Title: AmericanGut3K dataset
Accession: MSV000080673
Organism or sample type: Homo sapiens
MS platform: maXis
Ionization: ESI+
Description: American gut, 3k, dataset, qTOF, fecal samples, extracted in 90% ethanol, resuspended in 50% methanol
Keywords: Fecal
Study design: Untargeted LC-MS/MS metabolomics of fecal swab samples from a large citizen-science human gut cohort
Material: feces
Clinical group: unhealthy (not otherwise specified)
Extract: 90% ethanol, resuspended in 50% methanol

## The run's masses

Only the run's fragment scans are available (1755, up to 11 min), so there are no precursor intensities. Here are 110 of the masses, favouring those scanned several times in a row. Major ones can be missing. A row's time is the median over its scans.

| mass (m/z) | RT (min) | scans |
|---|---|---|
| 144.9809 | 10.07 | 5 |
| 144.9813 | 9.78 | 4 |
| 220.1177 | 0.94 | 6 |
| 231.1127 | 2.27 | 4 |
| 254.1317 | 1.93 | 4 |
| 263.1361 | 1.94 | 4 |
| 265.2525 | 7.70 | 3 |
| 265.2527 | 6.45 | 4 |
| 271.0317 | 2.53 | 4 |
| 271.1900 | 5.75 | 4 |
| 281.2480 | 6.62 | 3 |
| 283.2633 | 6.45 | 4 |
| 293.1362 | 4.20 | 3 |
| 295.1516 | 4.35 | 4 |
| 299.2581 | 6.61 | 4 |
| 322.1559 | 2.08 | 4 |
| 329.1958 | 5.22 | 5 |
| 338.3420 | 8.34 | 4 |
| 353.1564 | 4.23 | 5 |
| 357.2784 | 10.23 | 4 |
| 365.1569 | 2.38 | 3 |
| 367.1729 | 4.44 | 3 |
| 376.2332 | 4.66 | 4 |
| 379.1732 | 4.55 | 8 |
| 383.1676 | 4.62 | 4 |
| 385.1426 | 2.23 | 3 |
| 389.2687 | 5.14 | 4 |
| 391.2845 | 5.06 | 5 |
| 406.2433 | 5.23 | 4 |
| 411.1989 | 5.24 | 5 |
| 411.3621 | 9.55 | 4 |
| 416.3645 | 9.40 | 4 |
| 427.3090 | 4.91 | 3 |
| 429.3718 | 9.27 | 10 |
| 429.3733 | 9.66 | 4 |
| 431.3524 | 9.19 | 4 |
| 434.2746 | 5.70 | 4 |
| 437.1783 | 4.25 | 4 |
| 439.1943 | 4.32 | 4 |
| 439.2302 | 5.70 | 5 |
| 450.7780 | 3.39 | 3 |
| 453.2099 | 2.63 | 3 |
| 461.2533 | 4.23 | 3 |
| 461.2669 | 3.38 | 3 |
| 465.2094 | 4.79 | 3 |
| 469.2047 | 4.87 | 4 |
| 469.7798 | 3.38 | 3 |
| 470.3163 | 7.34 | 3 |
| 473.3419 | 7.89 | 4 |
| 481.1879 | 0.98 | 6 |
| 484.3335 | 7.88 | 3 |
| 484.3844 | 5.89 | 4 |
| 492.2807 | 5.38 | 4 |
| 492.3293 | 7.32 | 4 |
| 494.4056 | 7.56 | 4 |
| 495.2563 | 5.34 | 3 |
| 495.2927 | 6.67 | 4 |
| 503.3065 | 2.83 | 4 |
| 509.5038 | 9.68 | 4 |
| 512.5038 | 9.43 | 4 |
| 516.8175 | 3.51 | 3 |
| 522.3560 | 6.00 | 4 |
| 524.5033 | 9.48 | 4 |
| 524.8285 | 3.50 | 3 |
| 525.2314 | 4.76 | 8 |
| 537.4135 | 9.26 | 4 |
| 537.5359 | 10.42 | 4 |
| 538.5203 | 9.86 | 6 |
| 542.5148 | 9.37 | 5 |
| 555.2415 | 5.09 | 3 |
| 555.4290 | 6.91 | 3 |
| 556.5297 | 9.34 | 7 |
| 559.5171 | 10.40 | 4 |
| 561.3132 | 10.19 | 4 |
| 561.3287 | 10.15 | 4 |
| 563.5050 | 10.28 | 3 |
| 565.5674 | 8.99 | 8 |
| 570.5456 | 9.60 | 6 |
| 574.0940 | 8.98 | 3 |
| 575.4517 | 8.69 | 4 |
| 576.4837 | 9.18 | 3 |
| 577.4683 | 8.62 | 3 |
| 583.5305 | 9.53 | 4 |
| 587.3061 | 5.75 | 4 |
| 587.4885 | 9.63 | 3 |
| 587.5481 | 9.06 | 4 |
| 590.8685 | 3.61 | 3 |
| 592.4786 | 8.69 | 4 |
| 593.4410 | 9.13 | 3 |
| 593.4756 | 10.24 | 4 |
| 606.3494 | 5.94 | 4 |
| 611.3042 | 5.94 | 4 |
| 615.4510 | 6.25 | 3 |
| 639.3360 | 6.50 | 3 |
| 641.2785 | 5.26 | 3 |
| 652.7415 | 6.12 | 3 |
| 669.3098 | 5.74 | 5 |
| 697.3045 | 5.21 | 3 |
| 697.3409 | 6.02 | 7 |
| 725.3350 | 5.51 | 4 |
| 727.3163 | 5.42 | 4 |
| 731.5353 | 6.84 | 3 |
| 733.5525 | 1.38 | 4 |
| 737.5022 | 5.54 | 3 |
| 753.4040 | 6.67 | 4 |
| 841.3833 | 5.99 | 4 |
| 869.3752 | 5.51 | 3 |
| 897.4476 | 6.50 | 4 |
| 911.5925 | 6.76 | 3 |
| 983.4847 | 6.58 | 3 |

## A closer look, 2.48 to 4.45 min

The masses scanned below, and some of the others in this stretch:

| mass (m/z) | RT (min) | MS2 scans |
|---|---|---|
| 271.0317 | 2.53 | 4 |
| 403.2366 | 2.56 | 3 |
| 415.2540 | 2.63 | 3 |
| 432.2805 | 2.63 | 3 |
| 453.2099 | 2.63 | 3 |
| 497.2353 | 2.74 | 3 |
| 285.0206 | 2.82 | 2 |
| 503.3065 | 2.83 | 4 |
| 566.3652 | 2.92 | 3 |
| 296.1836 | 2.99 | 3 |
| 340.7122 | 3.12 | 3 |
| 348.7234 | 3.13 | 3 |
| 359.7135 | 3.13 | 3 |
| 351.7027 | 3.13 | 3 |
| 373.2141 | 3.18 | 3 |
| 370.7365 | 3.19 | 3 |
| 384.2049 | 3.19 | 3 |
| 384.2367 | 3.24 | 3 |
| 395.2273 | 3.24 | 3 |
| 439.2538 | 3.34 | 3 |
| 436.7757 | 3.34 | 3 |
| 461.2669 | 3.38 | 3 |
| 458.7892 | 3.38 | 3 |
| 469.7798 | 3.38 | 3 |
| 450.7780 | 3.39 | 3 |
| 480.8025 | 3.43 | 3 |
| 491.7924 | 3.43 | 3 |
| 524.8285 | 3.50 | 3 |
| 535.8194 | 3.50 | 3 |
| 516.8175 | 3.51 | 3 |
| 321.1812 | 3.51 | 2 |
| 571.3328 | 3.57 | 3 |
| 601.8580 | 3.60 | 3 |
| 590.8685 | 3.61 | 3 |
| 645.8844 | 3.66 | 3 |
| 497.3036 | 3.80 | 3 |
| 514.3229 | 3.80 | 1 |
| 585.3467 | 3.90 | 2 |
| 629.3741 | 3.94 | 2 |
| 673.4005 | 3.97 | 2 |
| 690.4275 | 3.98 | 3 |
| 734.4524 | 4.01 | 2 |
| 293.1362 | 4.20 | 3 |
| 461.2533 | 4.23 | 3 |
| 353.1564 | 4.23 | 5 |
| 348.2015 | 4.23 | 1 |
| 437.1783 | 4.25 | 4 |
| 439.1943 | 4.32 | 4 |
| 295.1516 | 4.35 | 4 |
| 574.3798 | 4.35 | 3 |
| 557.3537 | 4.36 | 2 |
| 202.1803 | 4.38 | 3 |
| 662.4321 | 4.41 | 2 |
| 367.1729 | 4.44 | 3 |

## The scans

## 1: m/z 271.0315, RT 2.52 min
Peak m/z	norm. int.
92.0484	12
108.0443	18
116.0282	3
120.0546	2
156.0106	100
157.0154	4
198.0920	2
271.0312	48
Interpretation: Best structure, with high confidence: sulfamethizole, Cc1nnc(NS(=O)(=O)c2ccc(N)cc2)s1 (C9H10N4O2S2, [M+H]+). Class: Benzene and substituted derivatives.
Chance of each structure for C9H10N4O2S2 [M+H]+: 94% sulfamethizole, Cc1nnc(NS(=O)(=O)c2ccc(N)cc2)s1; 6% other
Assigned peaks: 92.0484 C6H6N+ (piece *c1ccc(N)cc1); 108.0443 C6H6NO+; 156.0106 C6H6NO2S+ (piece *S(=O)(=O)c1ccc(N)cc1); 271.0312 precursor

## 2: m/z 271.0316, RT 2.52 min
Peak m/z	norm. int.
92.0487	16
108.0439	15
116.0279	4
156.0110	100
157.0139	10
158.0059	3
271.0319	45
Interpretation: Level 2: sulfamethizole | C9H10N4O2S2 | [M+H]+ | Cc1nnc(NS(=O)(=O)c2ccc(N)cc2)s1. Compound class: Benzene and substituted derivatives.
Assigned peaks: 92.0487 C6H6N+ (piece *c1ccc(N)cc1); 108.0439 C6H6NO+; 116.0279 C3H6N3S+; 156.0110 C6H6NO2S+ (piece *S(=O)(=O)c1ccc(N)cc1); 271.0319 precursor

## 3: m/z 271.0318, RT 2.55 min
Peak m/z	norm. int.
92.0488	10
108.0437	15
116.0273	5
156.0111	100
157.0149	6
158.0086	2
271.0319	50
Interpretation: sulfamethizole, C9H10N4O2S2, [M+H]+, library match (level 2). SMILES s1c(C)nnc1NS(=O)(=O)c1ccc(N)cc1. Compound class: Benzene and substituted derivatives.
Assigned peaks: 92.0488 C6H6N+ (piece *c1ccc(N)cc1); 108.0437 C6H6NO+; 116.0273 C3H6N3S+; 156.0111 C6H6NO2S+ (piece *S(=O)(=O)c1ccc(N)cc1); 158.0086 C6H8NS2+; 271.0319 precursor

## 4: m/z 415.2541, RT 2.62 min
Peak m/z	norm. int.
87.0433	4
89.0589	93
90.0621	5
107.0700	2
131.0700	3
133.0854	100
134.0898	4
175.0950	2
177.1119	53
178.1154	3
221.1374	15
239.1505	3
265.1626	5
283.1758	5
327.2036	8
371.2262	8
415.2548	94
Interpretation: [M+H]+ of Nonaethylene glycol (C18H38O10); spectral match. OCCOCCOCCOCCOCCOCCOCCOCCOCCO. Class: Organooxygen compounds.
Assigned peaks: 87.0433 C4H7O2+; 89.0589 C4H9O2+ (piece *CCOCCO); 107.0700 C4H11O3+ (piece *OCCOCCO); 131.0700 C6H11O3+; 175.0950 C8H15O4+; 221.1374 C10H21O5+ (piece *CCOCCOCCOCCOCCO); 265.1626 C12H25O6+ (piece *CCOCCOCCOCCOCCOCCO); 371.2262 C16H35O9+; 415.2548 precursor

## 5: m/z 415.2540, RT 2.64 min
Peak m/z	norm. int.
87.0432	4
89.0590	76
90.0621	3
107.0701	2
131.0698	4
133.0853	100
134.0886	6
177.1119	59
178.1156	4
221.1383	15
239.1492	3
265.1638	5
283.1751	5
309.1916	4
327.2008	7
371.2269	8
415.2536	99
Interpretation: C18H38O10, seen as [M+H]+. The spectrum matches Nonaethylene glycol, OCCOCCOCCOCCOCCOCCOCCOCCOCCO (MSI level 2).
Assigned peaks: 87.0432 C4H7O2+; 89.0590 C4H9O2+ (piece *CCOCCO); 107.0701 C4H11O3+ (piece *OCCOCCO); 131.0698 C6H11O3+; 221.1383 C10H21O5+ (piece *CCOCCOCCOCCOCCO); 239.1492 C10H23O6+ (piece *OCCOCCOCCOCCOCCO); 265.1638 C12H25O6+ (piece *CCOCCOCCOCCOCCOCCO); 283.1751 C12H27O7+ (piece *OCCOCCOCCOCCOCCOCCO); 327.2008 C14H31O8+ (piece *OCCOCCOCCOCCOCCOCCOCCO); 371.2269 C16H35O9+; 415.2536 precursor

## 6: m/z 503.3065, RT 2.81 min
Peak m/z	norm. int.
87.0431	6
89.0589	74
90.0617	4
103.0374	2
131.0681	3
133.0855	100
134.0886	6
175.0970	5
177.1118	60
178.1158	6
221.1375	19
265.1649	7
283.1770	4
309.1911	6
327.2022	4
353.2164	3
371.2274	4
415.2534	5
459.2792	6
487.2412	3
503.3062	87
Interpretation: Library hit: undecaethylene glycol; C22H46O12; [M+H]+; OCCOCCOCCOCCOCCOCCOCCOCCOCCOCCOCCO. Belongs to Organic oxygen compounds / Organooxygen compounds.
Assigned peaks: 87.0431 C4H7O2+; 89.0589 C4H9O2+ (piece *CCOCCO); 221.1375 C10H21O5+ (piece *CCOCCOCCOCCOCCO); 265.1649 C12H25O6+ (piece *CCOCCOCCOCCOCCOCCO); 503.3062 precursor

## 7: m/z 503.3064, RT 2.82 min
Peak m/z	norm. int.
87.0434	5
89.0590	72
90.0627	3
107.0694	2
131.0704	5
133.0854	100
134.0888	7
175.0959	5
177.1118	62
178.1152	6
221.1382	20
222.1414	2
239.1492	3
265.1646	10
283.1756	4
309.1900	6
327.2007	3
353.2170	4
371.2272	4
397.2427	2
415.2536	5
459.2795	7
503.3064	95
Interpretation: C22H46O12, seen as [M+H]+. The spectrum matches undecaethylene glycol, OCCOCCOCCOCCOCCOCCOCCOCCOCCOCCOCCO (MSI level 2).
Assigned peaks: 87.0434 C4H7O2+; 89.0590 C4H9O2+ (piece *CCOCCO); 107.0694 C4H11O3+ (piece *OCCOCCO); 131.0704 C6H11O3+; 175.0959 C8H15O4+; 221.1382 C10H21O5+ (piece *CCOCCOCCOCCOCCO); 239.1492 C10H23O6+ (piece *OCCOCCOCCOCCOCCO); 265.1646 C12H25O6+ (piece *CCOCCOCCOCCOCCOCCO); 283.1756 C12H27O7+ (piece *OCCOCCOCCOCCOCCOCCO); 327.2007 C14H31O8+ (piece *OCCOCCOCCOCCOCCOCCOCCO); 503.3064 precursor

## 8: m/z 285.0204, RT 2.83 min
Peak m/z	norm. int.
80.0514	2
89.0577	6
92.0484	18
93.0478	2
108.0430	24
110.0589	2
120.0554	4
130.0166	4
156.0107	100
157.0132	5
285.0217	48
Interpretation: [M+H]+ of Sulfachloropyridazine (C10H9ClN4O2S); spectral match. c1(Cl)ccc(NS(=O)(=O)c2ccc(N)cc2)nn1 Could also be Sulfaclozine (Nc1ccc(S(=O)(=O)Nc2cncc(Cl)n2)cc1). Belongs to Benzenoids / Benzene and substituted derivatives.
Assigned peaks: 92.0484 C6H6N+; 110.0589 C6H8NO+; 130.0166 C4H5ClN3+; 156.0107 C6H6NO2S+; 285.0217 precursor

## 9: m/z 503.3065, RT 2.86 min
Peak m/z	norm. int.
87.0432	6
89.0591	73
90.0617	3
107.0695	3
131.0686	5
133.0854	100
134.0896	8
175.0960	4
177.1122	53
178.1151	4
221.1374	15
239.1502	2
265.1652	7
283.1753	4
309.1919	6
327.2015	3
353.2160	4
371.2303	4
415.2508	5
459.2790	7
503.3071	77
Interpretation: [M+H]+ of undecaethylene glycol (C22H46O12); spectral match. OCCOCCOCCOCCOCCOCCOCCOCCOCCOCCOCCO. Belongs to Organic oxygen compounds > Organooxygen compounds.
Assigned peaks: 87.0432 C4H7O2+; 89.0591 C4H9O2+ (piece *CCOCCO); 107.0695 C4H11O3+ (piece *OCCOCCO); 175.0960 C8H15O4+; 221.1374 C10H21O5+ (piece *CCOCCOCCOCCOCCO); 283.1753 C12H27O7+ (piece *OCCOCCOCCOCCOCCOCCO); 327.2015 C14H31O8+ (piece *OCCOCCOCCOCCOCCOCCOCCO); 503.3071 precursor

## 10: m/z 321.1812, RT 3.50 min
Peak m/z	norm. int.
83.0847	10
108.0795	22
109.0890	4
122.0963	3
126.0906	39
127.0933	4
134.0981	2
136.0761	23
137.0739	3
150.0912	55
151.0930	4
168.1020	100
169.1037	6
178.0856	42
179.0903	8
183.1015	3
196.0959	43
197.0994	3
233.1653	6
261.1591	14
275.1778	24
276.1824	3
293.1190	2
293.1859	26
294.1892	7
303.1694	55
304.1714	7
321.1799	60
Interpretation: Likely formula C17H24N2O4 ([M+H]+, ion C17H25N2O4+).
Assigned peaks: 83.0847 C6H11+; 108.0795 C7H10N+; 126.0906 C7H12NO+; 136.0761 C8H10NO+; 150.0912 C9H12NO+; 168.1020 C9H14NO2+; 178.0856 C10H12NO2+; 196.0959 C10H14NO3+; 233.1653 C14H21N2O+; 261.1591 C15H21N2O2+; 293.1859 C16H25N2O3+; 303.1694 C17H23N2O3+; 321.1799 precursor

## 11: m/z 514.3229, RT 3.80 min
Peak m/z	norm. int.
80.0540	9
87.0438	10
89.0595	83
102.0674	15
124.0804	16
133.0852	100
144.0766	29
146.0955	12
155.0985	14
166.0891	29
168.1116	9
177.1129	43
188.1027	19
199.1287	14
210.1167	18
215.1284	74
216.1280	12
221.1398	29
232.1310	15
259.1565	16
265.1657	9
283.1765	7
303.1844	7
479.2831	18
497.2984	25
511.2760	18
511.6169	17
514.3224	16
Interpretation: The ion is C23H48NO11+.
Assigned peaks: 87.0438 C4H7O2+; 89.0595 C4H9O2+; 215.1284 C14H17NO+•; 221.1398 C13H19NO2+•; 232.1310 C14H18NO2+; 259.1565 C16H21NO2+•; 479.2831 C23H43O10+; 514.3224 precursor

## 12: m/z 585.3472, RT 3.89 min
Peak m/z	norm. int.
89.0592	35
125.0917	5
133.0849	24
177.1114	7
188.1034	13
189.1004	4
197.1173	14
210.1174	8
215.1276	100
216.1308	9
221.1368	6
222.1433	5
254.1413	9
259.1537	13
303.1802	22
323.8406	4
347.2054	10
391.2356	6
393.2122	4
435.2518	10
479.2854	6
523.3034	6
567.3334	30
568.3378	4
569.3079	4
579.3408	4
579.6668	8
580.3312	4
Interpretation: Likely formula C27H52O13 ([M+H]+, ion C27H53O13+).
Chance of each structure for C27H52O13 [M+H]+: 17% O=C(O)CCCCCCCC(=O)OCCOCCOCCOCCOCCOCCOCCOCCOCCO (in silico); 4% O=C(CCCCCCCC(=O)OCCOCCOCCOCCOCCO)OCCOCCOCCOCCO (in silico); 79% other
Assigned peaks: 89.0592 C4H9O2+; 197.1173 C11H17O3+; 215.1276 C11H19O4+; 221.1368 C10H21O5+; 259.1537 C13H23O5+; 303.1802 C15H27O6+; 347.2054 C17H31O7+; 393.2122 C18H33O9+; 479.2854 C23H43O10+; 567.3334 C27H51O12+

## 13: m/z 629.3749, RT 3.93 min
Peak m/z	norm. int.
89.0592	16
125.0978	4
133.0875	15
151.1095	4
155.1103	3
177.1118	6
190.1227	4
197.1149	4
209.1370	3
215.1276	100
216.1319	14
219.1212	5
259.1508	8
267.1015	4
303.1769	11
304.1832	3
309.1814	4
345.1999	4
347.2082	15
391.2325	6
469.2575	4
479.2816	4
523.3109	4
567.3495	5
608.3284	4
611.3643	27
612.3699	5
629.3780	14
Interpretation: Likely formula C29H56O14 ([M+H]+, ion C29H57O14+).
Chance of each structure for C29H56O14 [M+H]+: 20% O=C(O)CCCCCCCC(=O)OCCOCCOCCOCCOCCOCCOCCOCCOCCOCCO (in silico); 80% other
Assigned peaks: 89.0592 C4H9O2+; 215.1276 C11H19O4+; 219.1212 C10H19O5+; 267.1015 C17H15O3+; 303.1769 C15H27O6+; 391.2325 C19H35O8+; 611.3643 C29H55O13+; 629.3780 precursor

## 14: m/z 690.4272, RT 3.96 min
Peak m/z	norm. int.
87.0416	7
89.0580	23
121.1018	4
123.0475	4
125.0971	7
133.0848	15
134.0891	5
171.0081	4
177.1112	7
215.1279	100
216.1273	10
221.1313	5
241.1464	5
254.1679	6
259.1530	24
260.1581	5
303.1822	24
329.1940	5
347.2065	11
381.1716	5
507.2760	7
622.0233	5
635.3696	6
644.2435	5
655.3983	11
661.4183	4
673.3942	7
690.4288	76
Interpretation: The ion is C31H64NO15+.
Assigned peaks: 215.1279 C11H19O4+; 221.1313 C17H17+; 259.1530 C13H23O5+; 303.1822 C18H25NO3+•; 329.1940 C17H29O6+; 347.2065 C17H31O7+; 673.3942 C31H61O15+; 690.4288 precursor

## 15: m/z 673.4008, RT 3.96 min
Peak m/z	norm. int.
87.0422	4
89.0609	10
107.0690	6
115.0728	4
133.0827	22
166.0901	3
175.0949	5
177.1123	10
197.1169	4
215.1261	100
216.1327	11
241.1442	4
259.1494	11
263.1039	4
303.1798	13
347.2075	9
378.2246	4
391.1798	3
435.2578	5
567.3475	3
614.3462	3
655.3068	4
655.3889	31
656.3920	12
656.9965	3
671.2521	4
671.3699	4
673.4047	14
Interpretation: Likely formula C31H60O15 ([M+H]+, ion C31H61O15+).
Chance of each structure for C31H60O15 [M+H]+: 22% O=C(O)CCCCCCCC(=O)OCCOCCOCCOCCOCCOCCOCCOCCOCCOCCOCCO (in silico); 78% other
Assigned peaks: 107.0690 C4H11O3+; 175.0949 C8H15O4+; 215.1261 C11H19O4+; 303.1798 C15H27O6+; 435.2578 C21H39O9+; 655.3889 C31H59O14+; 673.4047 precursor

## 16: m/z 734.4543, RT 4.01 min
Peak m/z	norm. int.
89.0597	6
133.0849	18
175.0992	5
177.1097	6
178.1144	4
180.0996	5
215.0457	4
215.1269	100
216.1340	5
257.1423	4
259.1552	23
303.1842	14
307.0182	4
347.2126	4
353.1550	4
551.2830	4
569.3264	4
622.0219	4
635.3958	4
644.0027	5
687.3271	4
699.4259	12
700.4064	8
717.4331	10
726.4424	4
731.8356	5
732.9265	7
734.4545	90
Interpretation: The ion is C33H68NO16+.
Assigned peaks: 89.0597 C4H9O2+; 215.1269 C11H19O4+; 259.1552 C16H21NO2+•; 635.3958 C32H59O12+; 700.4064 C32H62NO15+; 734.4545 precursor

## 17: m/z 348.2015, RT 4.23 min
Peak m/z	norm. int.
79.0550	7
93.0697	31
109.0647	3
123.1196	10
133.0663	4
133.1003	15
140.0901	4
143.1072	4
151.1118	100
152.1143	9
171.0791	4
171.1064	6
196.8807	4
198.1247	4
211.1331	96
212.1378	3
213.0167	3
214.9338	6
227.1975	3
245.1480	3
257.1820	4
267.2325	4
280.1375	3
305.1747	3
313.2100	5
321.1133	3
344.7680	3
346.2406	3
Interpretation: Likely formula C16H26O7 ([M+NH4]+, ion C16H30NO7+).
Assigned peaks: 93.0697 C7H9+; 151.1118 C10H15O+; 211.1331 C12H19O3+

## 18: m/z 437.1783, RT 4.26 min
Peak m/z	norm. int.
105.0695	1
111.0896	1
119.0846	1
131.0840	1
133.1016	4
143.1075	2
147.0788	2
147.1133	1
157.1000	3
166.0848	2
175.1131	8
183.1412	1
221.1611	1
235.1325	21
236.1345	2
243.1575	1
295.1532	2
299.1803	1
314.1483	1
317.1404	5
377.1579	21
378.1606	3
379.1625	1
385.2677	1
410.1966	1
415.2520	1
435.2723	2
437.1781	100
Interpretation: Likely formula C20H30O9 ([M+Na]+, ion C20H30NaO9+). Class: Carboxylic acids and derivatives.
Chance of each structure for C20H30O9 [M+Na]+: 11% C=C(CCOC(C)=O)CC1CC(OC(C)=O)C(OC(C)=O)C(CCOC(C)=O)O1; 9% CC(=O)OC(C)CC(CC(CC1CC2CC(CC(=O)O2)O1)OC(C)=O)OC(C)=O (in silico); 5% CC(=O)OC(C)CC(CC(CC1CC(OC(C)=O)C=CO1)OC(C)=O)OC(C)=O (in silico); 4% C=CC(CC(COC(C)=O)OC(C)=O)OC(C=C)CC(COC(C)=O)OC(C)=O; 71% other
Assigned peaks: 105.0695 C8H9+; 119.0846 C9H11+; 131.0840 C10H11+; 147.0788 C10H11O+; 157.1000 C12H13+; 235.1325 C14H19O3+; 243.1575 C13H23O4+; 295.1532 C16H23O5+; 377.1579 C20H25O7+; 437.1781 precursor

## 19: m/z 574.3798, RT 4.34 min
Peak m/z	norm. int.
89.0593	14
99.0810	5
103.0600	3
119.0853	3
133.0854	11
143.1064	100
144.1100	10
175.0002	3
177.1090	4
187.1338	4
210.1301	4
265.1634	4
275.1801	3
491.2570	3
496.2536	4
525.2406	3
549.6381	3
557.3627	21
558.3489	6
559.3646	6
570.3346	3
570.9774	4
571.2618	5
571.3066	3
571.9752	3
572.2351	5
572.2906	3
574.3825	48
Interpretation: The ion is C26H56NO12+.
Assigned peaks: 89.0593 C4H9O2+; 99.0810 C6H11O+; 143.1064 C8H15O2+; 265.1634 C12H25O6+; 558.3489 C25H52NO12+; 574.3825 precursor

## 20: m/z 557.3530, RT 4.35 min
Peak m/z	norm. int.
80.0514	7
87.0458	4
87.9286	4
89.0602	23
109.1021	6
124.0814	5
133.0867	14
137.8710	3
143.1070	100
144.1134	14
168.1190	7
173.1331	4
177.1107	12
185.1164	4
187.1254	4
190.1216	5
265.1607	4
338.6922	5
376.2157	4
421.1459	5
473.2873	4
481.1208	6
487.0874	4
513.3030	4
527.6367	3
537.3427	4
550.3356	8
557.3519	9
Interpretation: The ion is C26H53O12+.
Assigned peaks: 89.0602 C4H9O2+; 143.1070 C8H15O2+; 557.3519 precursor

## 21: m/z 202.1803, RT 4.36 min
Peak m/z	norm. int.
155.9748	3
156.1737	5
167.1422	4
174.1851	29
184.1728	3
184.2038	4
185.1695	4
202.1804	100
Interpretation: Likely formula C11H23NO2 ([M+H]+, ion C11H24NO2+).
Assigned peaks: 156.1737 C10H22N+; 167.1422 C11H19O+; 174.1851 C10H24NO+; 202.1804 precursor

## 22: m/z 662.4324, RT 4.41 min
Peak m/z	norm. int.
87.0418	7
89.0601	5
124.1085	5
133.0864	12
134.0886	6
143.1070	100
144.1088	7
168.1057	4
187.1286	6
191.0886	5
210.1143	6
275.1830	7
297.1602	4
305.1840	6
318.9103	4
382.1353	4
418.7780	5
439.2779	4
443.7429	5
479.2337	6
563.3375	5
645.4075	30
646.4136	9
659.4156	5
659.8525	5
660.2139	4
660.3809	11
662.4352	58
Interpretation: C34H61N3NaO8+ fits the precursor's mass; [M+Na]+ of C34H61N3O8. Structure not assigned.
Assigned peaks: 124.1085 C6H15NNa+; 143.1070 C8H15O2+; 275.1830 C14H27O5+; 479.2337 C22H36N2NaO8+; 645.4075 C34H58N2NaO8+; 662.4352 precursor

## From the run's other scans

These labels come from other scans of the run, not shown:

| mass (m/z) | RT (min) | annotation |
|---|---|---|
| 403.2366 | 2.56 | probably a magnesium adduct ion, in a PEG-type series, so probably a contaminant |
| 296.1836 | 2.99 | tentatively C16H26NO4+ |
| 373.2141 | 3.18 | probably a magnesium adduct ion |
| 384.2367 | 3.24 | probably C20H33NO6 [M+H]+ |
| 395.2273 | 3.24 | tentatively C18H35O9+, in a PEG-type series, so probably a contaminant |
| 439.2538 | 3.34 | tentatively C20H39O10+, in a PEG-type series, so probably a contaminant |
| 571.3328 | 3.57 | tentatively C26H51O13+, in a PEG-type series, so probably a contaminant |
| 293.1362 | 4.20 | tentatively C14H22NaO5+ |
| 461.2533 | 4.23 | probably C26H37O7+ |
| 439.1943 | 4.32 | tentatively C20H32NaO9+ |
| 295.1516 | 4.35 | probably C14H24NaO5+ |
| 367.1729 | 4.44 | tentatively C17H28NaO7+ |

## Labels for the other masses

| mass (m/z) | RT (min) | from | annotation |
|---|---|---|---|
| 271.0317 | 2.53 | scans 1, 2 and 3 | sulfamethizole, C9H10N4O2S2 [M+H]+, often an added standard |
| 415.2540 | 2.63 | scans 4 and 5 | putatively Nonaethylene glycol, C18H38O10 [M+H]+, usually a lab contaminant |
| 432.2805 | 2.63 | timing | probably [M+NH4]+ of the molecule that gives 415.2540 (putatively Nonaethylene glycol), usually a lab contaminant |
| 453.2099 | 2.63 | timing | probably [M+K]+ of the molecule that gives 415.2540 (putatively Nonaethylene glycol), usually a lab contaminant |
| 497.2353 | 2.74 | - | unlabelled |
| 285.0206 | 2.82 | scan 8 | putatively Sulfachloropyridazine or an isomer, C10H9ClN4O2S [M+H]+, often an added standard |
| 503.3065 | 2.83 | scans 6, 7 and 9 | putatively undecaethylene glycol, C22H46O12 [M+H]+, usually a lab contaminant |
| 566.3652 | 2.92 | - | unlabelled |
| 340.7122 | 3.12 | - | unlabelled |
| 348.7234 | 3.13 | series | likely an ethoxylated polymer, one of a series 44.026 Da apart in neutral mass |
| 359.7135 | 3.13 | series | likely an ethoxylated polymer, one of a series 44.026 Da apart in neutral mass |
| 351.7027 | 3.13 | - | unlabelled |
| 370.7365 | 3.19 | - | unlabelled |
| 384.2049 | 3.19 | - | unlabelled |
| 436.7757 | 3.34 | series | likely an ethoxylated polymer, one of a series 44.026 Da apart in neutral mass |
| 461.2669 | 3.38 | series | likely an ethoxylated polymer, one of a series 44.026 Da apart in neutral mass |
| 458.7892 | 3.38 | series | likely an ethoxylated polymer, one of a series 44.026 Da apart in neutral mass |
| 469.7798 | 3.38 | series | likely an ethoxylated polymer, one of a series 44.026 Da apart in neutral mass |
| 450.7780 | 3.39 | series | likely an ethoxylated polymer, one of a series 44.026 Da apart in neutral mass |
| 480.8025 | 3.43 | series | likely an ethoxylated polymer, one of a series 44.026 Da apart in neutral mass |
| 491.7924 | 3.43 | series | likely an ethoxylated polymer, one of a series 44.026 Da apart in neutral mass |
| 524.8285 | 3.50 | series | likely an ethoxylated polymer, one of a series 44.026 Da apart in neutral mass |
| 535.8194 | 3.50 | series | likely an ethoxylated polymer, one of a series 44.026 Da apart in neutral mass |
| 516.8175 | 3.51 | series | likely an ethoxylated polymer, one of a series 44.026 Da apart in neutral mass |
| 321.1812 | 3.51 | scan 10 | probably C17H24N2O4 [M+H]+ |
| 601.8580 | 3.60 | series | likely an ethoxylated polymer, one of a series 44.026 Da apart in neutral mass |
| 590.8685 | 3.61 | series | likely an ethoxylated polymer, one of a series 44.026 Da apart in neutral mass |
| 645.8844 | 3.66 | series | likely an ethoxylated polymer, one of a series 44.026 Da apart in neutral mass |
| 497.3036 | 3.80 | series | likely an ethoxylated polymer, one of a series 44.026 Da apart in neutral mass |
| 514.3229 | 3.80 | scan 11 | C23H48NO11+ |
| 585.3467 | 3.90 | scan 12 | probably C27H52O13 [M+H]+, in a PEG-type series, so probably a contaminant |
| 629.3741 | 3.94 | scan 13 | probably C29H56O14 [M+H]+, in a PEG-type series, so probably a contaminant |
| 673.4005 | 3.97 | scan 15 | probably C31H60O15 [M+H]+, in a PEG-type series, so probably a contaminant |
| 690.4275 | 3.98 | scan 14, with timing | probably [M+NH4]+ of the molecule that gives 673.4005 (C31H60O15), in a PEG-type series, so probably a contaminant |
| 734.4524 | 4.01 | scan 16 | C33H68NO16+, in a PEG-type series, so probably a contaminant |
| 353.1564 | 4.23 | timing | probably [M+Na]+ of the molecule that gives 348.2015 (C16H26O7) |
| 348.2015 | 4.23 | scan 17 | probably C16H26O7 [M+NH4]+ |
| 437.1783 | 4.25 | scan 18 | probably C20H30O9 [M+Na]+ |
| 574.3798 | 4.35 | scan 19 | C26H56NO12+ |
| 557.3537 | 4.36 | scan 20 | C26H53O12+ |
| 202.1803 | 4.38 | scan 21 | probably C11H23NO2 [M+H]+ |
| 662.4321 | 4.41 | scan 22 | probably C34H61N3O8 [M+Na]+ |

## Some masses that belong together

- At 2.63 min, 3 masses probably come from one molecule, putatively Nonaethylene glycol (C18H38O10), usually a lab contaminant: 415.2540 [M+H]+, 432.2805 [M+NH4]+ and 453.2099 [M+K]+.
- At 3.97 min, 2 masses probably come from one molecule, C31H60O15, in a PEG-type series, so probably a contaminant: 673.4005 [M+H]+ and 690.4275 [M+NH4]+.
- At 4.23 min, 2 masses probably come from one molecule, C16H26O7: 348.2015 [M+NH4]+ and 353.1564 [M+Na]+.